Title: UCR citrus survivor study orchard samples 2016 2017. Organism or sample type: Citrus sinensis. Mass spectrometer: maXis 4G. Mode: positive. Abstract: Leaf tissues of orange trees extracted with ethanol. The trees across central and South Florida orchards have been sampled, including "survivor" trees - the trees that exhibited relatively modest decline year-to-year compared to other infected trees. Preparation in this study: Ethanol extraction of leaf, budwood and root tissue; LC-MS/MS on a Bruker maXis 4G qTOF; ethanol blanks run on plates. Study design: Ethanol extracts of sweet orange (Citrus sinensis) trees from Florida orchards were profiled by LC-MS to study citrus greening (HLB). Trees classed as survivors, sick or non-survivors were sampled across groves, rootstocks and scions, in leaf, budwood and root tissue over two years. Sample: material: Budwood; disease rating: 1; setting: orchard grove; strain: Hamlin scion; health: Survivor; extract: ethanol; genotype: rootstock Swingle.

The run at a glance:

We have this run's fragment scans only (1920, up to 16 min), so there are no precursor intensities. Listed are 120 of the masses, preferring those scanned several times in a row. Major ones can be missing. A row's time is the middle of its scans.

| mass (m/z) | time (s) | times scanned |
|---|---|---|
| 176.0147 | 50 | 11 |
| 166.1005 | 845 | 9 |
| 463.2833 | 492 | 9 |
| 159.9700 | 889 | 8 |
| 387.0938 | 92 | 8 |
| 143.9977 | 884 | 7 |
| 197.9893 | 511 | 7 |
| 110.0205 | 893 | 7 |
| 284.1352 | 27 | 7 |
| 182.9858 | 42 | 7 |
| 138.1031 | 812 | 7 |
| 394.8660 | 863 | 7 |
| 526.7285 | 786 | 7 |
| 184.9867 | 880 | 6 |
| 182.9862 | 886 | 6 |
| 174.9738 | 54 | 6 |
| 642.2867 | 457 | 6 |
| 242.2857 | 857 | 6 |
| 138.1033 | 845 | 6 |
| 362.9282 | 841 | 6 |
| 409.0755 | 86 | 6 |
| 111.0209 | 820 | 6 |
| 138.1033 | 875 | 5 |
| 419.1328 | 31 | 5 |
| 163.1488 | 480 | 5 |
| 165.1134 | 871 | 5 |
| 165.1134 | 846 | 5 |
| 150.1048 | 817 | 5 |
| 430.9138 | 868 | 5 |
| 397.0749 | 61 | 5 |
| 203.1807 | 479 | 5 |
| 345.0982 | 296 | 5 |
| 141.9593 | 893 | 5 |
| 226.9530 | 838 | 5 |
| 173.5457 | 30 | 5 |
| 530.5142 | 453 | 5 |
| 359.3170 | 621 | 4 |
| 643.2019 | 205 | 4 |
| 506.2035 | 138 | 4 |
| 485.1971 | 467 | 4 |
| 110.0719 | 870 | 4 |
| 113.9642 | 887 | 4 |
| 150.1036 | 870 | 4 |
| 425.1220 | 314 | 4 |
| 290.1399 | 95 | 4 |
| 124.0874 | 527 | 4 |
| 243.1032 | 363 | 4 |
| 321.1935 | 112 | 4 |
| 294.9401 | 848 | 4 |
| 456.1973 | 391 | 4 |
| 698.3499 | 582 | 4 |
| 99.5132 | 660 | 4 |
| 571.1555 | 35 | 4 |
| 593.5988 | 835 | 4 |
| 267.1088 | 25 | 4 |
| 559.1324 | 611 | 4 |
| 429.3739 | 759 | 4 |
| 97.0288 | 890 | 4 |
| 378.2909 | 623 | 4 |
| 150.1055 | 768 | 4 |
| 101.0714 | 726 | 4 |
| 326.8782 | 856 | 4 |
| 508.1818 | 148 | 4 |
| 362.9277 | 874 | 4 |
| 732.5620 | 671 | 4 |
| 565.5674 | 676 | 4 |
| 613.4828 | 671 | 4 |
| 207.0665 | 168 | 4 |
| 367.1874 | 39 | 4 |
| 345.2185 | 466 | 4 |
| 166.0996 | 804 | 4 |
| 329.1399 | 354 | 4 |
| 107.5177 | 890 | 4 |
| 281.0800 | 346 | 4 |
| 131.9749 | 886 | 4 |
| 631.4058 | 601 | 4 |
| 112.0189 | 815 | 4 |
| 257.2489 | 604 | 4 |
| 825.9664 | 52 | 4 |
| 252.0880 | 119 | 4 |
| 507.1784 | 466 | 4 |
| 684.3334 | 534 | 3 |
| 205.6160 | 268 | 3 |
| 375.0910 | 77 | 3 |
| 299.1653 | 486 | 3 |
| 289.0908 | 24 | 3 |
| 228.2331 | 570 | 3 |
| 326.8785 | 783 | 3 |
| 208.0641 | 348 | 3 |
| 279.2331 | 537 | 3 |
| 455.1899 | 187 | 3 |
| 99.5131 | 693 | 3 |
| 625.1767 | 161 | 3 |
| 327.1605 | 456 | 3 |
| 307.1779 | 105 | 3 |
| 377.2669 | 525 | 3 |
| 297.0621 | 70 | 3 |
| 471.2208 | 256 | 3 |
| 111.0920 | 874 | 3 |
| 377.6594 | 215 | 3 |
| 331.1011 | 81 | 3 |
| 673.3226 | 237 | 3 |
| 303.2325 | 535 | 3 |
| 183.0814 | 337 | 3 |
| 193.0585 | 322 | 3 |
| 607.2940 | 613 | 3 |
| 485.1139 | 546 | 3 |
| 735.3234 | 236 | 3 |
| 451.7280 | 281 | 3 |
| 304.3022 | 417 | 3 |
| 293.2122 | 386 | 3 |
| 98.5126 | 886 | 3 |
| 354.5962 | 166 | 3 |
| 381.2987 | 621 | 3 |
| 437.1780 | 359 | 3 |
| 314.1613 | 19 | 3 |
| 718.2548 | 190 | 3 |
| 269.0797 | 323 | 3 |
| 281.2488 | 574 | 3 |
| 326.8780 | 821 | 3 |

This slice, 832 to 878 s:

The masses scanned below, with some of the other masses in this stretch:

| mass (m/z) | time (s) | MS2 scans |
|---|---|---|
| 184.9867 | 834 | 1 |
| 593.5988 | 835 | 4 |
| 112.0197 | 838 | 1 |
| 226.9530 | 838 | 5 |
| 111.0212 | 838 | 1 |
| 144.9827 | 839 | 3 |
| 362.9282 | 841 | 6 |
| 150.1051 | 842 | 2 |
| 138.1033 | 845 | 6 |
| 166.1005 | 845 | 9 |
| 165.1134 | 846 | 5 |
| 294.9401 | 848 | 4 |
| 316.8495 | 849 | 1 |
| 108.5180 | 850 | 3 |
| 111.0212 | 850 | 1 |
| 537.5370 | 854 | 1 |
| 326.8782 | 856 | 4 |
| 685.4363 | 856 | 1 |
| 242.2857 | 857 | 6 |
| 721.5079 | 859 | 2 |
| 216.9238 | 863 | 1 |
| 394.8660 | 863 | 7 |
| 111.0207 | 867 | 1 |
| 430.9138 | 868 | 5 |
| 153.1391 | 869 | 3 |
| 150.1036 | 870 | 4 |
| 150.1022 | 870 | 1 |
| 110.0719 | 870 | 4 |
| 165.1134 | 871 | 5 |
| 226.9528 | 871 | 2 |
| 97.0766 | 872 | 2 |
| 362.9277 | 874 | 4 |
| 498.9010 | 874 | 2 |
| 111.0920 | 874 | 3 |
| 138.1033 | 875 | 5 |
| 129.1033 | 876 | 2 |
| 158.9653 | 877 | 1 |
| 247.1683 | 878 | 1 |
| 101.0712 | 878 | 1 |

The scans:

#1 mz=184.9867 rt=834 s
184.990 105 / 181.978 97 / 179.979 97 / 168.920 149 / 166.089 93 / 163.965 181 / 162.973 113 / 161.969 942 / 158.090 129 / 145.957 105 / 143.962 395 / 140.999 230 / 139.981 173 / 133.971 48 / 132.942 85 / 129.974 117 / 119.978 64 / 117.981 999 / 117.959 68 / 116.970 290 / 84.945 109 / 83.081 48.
Likely inorganic or metal-containing ion.

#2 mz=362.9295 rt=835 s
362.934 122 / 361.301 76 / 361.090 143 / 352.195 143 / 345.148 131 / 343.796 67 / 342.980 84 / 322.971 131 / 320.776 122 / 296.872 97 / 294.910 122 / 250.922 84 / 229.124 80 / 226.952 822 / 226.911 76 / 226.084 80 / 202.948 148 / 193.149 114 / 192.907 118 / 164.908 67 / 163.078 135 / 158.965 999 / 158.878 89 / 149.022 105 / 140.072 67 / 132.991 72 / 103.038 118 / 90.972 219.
Likely salt cluster ion. A better scan would help confirm this.

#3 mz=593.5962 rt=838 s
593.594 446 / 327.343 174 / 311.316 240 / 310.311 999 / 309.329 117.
Ion formula probably C38H77N2O2+. This spectrum alone may not be enough to confirm it.
Candidates for C38H76N2O2 [M+H]+, with the chance of each: CCCCCCCCCCCCCCCCCC(=O)NCCNC(=O)CCCCCCCCCCCCCCCCC 0.30; something else 0.70
Peak formulas, by exact mass: 309.329 C20H41N2+; 310.311 C20H40NO+; 593.594 C38H77N2O2+ (precursor)

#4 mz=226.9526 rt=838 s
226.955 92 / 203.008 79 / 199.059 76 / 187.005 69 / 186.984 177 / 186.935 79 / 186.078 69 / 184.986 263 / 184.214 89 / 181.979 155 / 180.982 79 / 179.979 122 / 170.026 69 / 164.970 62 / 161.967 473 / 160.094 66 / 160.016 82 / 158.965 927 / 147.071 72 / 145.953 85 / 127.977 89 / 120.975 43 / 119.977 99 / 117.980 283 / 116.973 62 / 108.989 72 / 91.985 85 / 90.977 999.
Likely salt cluster ion.

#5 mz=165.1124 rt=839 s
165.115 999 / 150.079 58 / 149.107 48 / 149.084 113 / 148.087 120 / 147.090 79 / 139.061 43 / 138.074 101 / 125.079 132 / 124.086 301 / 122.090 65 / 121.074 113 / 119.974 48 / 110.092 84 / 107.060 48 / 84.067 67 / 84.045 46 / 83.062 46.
Ion formula probably C8H13N4+. A better scan would help confirm this.

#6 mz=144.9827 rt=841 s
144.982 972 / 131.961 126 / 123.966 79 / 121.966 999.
Likely inorganic or metal-containing ion.

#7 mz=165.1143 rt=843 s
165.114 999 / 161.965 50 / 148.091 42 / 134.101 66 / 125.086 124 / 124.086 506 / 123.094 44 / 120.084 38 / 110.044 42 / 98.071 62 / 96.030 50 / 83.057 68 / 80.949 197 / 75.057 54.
Ion formula probably C8H13N4+. A better scan would help confirm this.
Peak formulas, by exact mass: 98.071 C4H8N3+ loss of C4H5N; 123.094 C7H11N2+ loss of CH2N2; 124.086 C6H10N3+ loss of C2H3N; 165.114 C8H13N4+ (precursor)

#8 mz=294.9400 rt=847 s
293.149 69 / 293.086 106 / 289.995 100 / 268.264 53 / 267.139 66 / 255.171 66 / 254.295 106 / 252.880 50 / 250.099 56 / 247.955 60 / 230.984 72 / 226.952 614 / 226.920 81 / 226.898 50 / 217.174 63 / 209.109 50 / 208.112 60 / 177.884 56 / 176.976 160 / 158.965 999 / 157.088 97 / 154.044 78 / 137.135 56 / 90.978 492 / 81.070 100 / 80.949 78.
Likely salt cluster ion.

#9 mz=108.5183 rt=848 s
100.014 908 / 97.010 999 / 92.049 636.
Likely inorganic or metal-containing ion. A better scan would help confirm this.

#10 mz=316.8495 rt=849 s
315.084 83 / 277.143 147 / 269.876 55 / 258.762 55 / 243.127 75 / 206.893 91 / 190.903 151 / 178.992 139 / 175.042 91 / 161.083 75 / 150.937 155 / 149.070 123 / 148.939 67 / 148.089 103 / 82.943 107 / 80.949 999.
Likely inorganic or metal-containing ion. A better scan would help confirm this.

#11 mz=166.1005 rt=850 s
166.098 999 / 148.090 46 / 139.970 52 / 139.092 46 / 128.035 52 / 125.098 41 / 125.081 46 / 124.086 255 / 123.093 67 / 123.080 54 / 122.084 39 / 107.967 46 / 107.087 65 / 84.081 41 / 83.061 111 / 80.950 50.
Losses from the precursor: H2O to 148.090, HNCO to 123.093. Low-mass fragments fit 125.098 C8H13O+, 123.093 C7H11N2+, 107.087 C8H11+. No formula scored well. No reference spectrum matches.

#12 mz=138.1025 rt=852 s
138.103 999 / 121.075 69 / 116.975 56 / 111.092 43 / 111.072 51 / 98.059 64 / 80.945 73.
Ion formula probably C7H12N3+. A better scan would help confirm this.

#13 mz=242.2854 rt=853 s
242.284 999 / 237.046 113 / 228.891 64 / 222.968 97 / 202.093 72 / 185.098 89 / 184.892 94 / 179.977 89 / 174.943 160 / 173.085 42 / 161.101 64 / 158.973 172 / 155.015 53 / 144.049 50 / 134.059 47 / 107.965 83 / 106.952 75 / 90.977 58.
Ion formula probably C16H36N+.

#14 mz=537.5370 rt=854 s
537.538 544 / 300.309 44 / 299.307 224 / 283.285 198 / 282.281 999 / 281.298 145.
Tentatively N-[2-(hexadecanoylamino)ethyl]hexadecanamide, CCCCCCCCCCCCCCCC(=O)NCCNC(=O)CCCCCCCCCCCCCCC or a related isomer (C34H68N2O2, [M+H]+). Likely class: Fatty Acyls.
Peak formulas, by exact mass: 281.298 C18H37N2+; 282.281 C18H36NO+; 299.307 C18H39N2O+; 537.538 C34H69N2O2+ (precursor)

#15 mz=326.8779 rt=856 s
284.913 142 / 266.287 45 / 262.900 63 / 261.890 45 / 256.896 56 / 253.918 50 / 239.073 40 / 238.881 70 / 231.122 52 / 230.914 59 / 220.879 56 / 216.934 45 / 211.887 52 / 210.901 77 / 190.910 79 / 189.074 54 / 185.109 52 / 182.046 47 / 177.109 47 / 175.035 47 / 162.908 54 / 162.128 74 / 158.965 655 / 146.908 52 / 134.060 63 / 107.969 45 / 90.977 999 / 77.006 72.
Reads as salt cluster ion (C2H4O4Cl2F3Na3K+). A better scan would help confirm this.

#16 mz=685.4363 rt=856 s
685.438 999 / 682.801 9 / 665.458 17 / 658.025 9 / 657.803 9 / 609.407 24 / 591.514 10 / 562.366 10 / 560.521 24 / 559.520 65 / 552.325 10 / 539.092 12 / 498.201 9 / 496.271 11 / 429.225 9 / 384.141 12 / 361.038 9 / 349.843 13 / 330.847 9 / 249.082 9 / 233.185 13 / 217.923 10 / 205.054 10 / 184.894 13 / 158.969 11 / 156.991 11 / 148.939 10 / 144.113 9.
Ion formula probably C42H63NaO4P+. This ion alone may not settle the call.

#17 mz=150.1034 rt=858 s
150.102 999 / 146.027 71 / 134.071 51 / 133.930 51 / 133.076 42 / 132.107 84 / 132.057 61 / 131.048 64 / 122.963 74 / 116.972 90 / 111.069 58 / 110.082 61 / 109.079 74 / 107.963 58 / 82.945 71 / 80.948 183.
Ion formula probably C8H12N3+. A better scan would help confirm this.

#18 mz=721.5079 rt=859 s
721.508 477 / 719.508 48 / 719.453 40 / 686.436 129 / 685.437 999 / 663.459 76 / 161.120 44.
Ion formula probably C44H70N2O4P+. This ion alone may not settle the call. Some main peaks are unassigned, so the spectrum may be mixed.

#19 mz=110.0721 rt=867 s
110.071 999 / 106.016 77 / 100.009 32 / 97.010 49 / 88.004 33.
Ion C5H8N3+, likely [M+H]+ of C5H7N3; structure open.

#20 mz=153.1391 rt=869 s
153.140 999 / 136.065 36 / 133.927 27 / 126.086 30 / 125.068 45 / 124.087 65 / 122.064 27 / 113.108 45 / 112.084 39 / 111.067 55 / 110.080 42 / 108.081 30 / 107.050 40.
Ion formula probably C9H17N2+. A better scan would help confirm this.

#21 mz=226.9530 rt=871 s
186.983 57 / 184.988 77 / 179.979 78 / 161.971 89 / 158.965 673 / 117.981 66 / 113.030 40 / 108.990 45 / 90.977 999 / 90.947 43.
Likely salt cluster ion.

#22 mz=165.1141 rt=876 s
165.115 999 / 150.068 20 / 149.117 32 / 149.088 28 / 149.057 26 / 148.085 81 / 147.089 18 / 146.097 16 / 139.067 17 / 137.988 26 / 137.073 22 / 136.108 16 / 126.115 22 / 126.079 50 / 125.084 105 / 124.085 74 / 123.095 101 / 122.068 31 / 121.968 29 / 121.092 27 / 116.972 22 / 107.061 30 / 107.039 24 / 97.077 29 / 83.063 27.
Ion formula probably C8H13N4+.

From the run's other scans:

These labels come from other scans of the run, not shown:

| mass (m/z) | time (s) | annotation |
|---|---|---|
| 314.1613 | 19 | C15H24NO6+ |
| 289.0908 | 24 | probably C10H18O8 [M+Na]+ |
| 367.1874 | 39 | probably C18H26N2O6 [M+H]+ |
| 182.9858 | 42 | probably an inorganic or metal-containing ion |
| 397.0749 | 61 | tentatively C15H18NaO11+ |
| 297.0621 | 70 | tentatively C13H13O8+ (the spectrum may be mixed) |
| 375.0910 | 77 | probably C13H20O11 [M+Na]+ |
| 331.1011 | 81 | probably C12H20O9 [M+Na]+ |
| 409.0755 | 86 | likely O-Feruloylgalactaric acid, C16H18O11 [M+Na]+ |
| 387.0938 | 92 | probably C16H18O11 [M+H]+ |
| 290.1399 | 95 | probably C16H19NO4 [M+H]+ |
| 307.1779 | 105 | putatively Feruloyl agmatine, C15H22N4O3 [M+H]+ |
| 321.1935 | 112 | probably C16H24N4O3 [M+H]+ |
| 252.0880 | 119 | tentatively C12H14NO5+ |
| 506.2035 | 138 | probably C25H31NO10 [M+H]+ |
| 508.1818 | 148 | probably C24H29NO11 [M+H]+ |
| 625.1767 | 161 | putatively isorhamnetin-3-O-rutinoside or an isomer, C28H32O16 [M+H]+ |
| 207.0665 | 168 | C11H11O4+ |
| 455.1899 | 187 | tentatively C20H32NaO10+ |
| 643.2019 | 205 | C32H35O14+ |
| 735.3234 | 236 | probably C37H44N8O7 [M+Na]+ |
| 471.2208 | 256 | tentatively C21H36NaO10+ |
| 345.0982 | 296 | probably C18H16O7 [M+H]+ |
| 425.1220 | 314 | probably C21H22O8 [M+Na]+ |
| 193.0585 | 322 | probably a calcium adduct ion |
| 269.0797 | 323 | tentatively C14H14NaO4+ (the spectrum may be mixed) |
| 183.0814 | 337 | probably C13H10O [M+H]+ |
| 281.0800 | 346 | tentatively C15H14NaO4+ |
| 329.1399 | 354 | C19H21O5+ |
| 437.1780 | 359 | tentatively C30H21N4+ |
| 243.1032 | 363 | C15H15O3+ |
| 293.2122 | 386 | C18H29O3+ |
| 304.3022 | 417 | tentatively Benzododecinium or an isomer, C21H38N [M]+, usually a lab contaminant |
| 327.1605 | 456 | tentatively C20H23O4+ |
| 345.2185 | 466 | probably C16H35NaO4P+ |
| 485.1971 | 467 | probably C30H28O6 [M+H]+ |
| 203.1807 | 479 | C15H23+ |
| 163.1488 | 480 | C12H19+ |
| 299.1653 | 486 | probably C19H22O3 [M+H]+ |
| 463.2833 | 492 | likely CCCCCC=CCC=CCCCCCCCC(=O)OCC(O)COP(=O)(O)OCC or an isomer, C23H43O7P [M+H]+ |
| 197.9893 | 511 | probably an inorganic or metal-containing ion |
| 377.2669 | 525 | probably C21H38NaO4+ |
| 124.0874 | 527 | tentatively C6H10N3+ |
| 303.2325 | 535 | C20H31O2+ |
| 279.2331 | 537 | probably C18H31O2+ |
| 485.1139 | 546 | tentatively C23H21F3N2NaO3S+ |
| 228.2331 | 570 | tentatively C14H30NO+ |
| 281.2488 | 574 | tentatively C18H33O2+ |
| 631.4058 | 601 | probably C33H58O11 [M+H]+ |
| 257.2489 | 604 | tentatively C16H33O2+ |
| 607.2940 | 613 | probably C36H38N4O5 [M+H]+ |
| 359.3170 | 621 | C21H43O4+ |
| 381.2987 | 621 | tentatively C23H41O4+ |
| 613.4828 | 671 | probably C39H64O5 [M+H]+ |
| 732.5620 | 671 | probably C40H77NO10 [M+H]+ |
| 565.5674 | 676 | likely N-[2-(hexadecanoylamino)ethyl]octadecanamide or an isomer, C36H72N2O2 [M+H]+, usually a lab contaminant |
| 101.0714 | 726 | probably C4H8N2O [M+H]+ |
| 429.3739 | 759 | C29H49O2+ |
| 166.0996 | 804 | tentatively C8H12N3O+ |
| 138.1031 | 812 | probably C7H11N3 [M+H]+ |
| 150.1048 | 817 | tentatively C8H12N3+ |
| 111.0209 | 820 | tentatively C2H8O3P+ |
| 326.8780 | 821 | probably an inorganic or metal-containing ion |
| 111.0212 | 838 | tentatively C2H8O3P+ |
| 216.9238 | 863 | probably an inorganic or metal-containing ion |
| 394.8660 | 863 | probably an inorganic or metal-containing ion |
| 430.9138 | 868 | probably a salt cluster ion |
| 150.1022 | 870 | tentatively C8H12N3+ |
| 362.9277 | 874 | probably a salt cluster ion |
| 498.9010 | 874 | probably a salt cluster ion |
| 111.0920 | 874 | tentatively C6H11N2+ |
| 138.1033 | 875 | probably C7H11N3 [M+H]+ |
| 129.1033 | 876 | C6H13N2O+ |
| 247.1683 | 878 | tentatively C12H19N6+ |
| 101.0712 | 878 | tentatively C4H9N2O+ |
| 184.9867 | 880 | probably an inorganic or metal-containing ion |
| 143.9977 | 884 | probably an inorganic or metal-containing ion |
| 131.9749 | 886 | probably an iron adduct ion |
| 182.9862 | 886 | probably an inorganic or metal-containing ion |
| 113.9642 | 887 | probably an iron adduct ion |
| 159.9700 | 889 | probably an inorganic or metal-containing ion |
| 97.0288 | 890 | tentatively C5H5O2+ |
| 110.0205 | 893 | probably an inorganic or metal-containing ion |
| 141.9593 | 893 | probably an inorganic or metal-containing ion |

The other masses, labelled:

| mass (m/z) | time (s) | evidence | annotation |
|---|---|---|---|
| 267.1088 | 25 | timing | probably [M+H]+ of the molecule that gives 289.0908 (C10H18O8) |
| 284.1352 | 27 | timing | probably [M+NH4]+ of the molecule that gives 289.0908 (C10H18O8) |
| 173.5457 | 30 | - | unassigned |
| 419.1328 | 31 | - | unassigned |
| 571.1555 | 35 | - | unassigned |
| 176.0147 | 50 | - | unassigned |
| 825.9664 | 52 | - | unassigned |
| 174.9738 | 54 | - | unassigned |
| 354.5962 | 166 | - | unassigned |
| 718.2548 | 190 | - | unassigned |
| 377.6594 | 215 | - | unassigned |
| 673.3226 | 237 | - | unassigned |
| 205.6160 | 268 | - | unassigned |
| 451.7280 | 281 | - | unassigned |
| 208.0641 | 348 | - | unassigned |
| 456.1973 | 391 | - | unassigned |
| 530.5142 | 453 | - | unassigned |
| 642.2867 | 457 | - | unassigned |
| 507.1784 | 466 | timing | probably [M+Na]+ of the molecule that gives 485.1971 (C30H28O6) |
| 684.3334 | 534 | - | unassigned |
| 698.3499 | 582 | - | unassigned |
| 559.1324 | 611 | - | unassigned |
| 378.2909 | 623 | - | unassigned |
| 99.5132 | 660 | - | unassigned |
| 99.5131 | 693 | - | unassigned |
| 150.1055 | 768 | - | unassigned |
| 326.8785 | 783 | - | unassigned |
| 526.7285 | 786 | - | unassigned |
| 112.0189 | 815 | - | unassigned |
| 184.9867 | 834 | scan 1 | probably an inorganic or metal-containing ion |
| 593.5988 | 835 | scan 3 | tentatively C38H77N2O2+ |
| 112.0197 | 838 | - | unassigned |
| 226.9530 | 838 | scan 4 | probably a salt cluster ion |
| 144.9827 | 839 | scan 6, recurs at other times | probably an inorganic or metal-containing ion (perhaps background, or a peak's tail) |
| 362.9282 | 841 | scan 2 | probably a salt cluster ion |
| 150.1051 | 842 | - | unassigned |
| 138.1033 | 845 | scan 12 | tentatively C7H12N3+ |
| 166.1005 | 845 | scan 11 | unassigned |
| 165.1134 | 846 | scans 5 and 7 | tentatively C8H13N4+ |
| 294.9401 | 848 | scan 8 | probably a salt cluster ion |
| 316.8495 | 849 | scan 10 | probably an inorganic or metal-containing ion |
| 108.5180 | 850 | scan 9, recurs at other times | probably an inorganic or metal-containing ion (perhaps background, or a peak's tail) |
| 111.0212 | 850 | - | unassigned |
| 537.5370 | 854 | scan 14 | tentatively N-[2-(hexadecanoylamino)ethyl]hexadecanamide or an isomer, C34H68N2O2 [M+H]+, usually a lab contaminant |
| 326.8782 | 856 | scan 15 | probably a salt cluster ion |
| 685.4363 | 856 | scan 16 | tentatively C42H63NaO4P+ |
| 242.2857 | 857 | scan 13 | tentatively C16H36N+ |
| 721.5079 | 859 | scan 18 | tentatively C44H70N2O4P+ (the spectrum may be mixed) |
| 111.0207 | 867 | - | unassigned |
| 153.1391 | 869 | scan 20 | tentatively C9H17N2+ |
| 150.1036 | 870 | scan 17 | tentatively C8H12N3+ |
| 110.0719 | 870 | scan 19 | probably C5H7N3 [M+H]+ |
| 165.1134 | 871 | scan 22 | tentatively C8H13N4+ |
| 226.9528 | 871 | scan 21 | probably a salt cluster ion |
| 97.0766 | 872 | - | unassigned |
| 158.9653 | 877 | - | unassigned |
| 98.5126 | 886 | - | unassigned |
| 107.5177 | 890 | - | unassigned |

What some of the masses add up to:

- At 24 s, 3 masses probably come from one molecule, C10H18O8: 289.0908 [M+Na]+, 267.1088 [M+H]+ and 284.1352 [M+NH4]+.
- At 467 s, 2 masses probably come from one molecule, C30H28O6: 485.1971 [M+H]+ and 507.1784 [M+Na]+.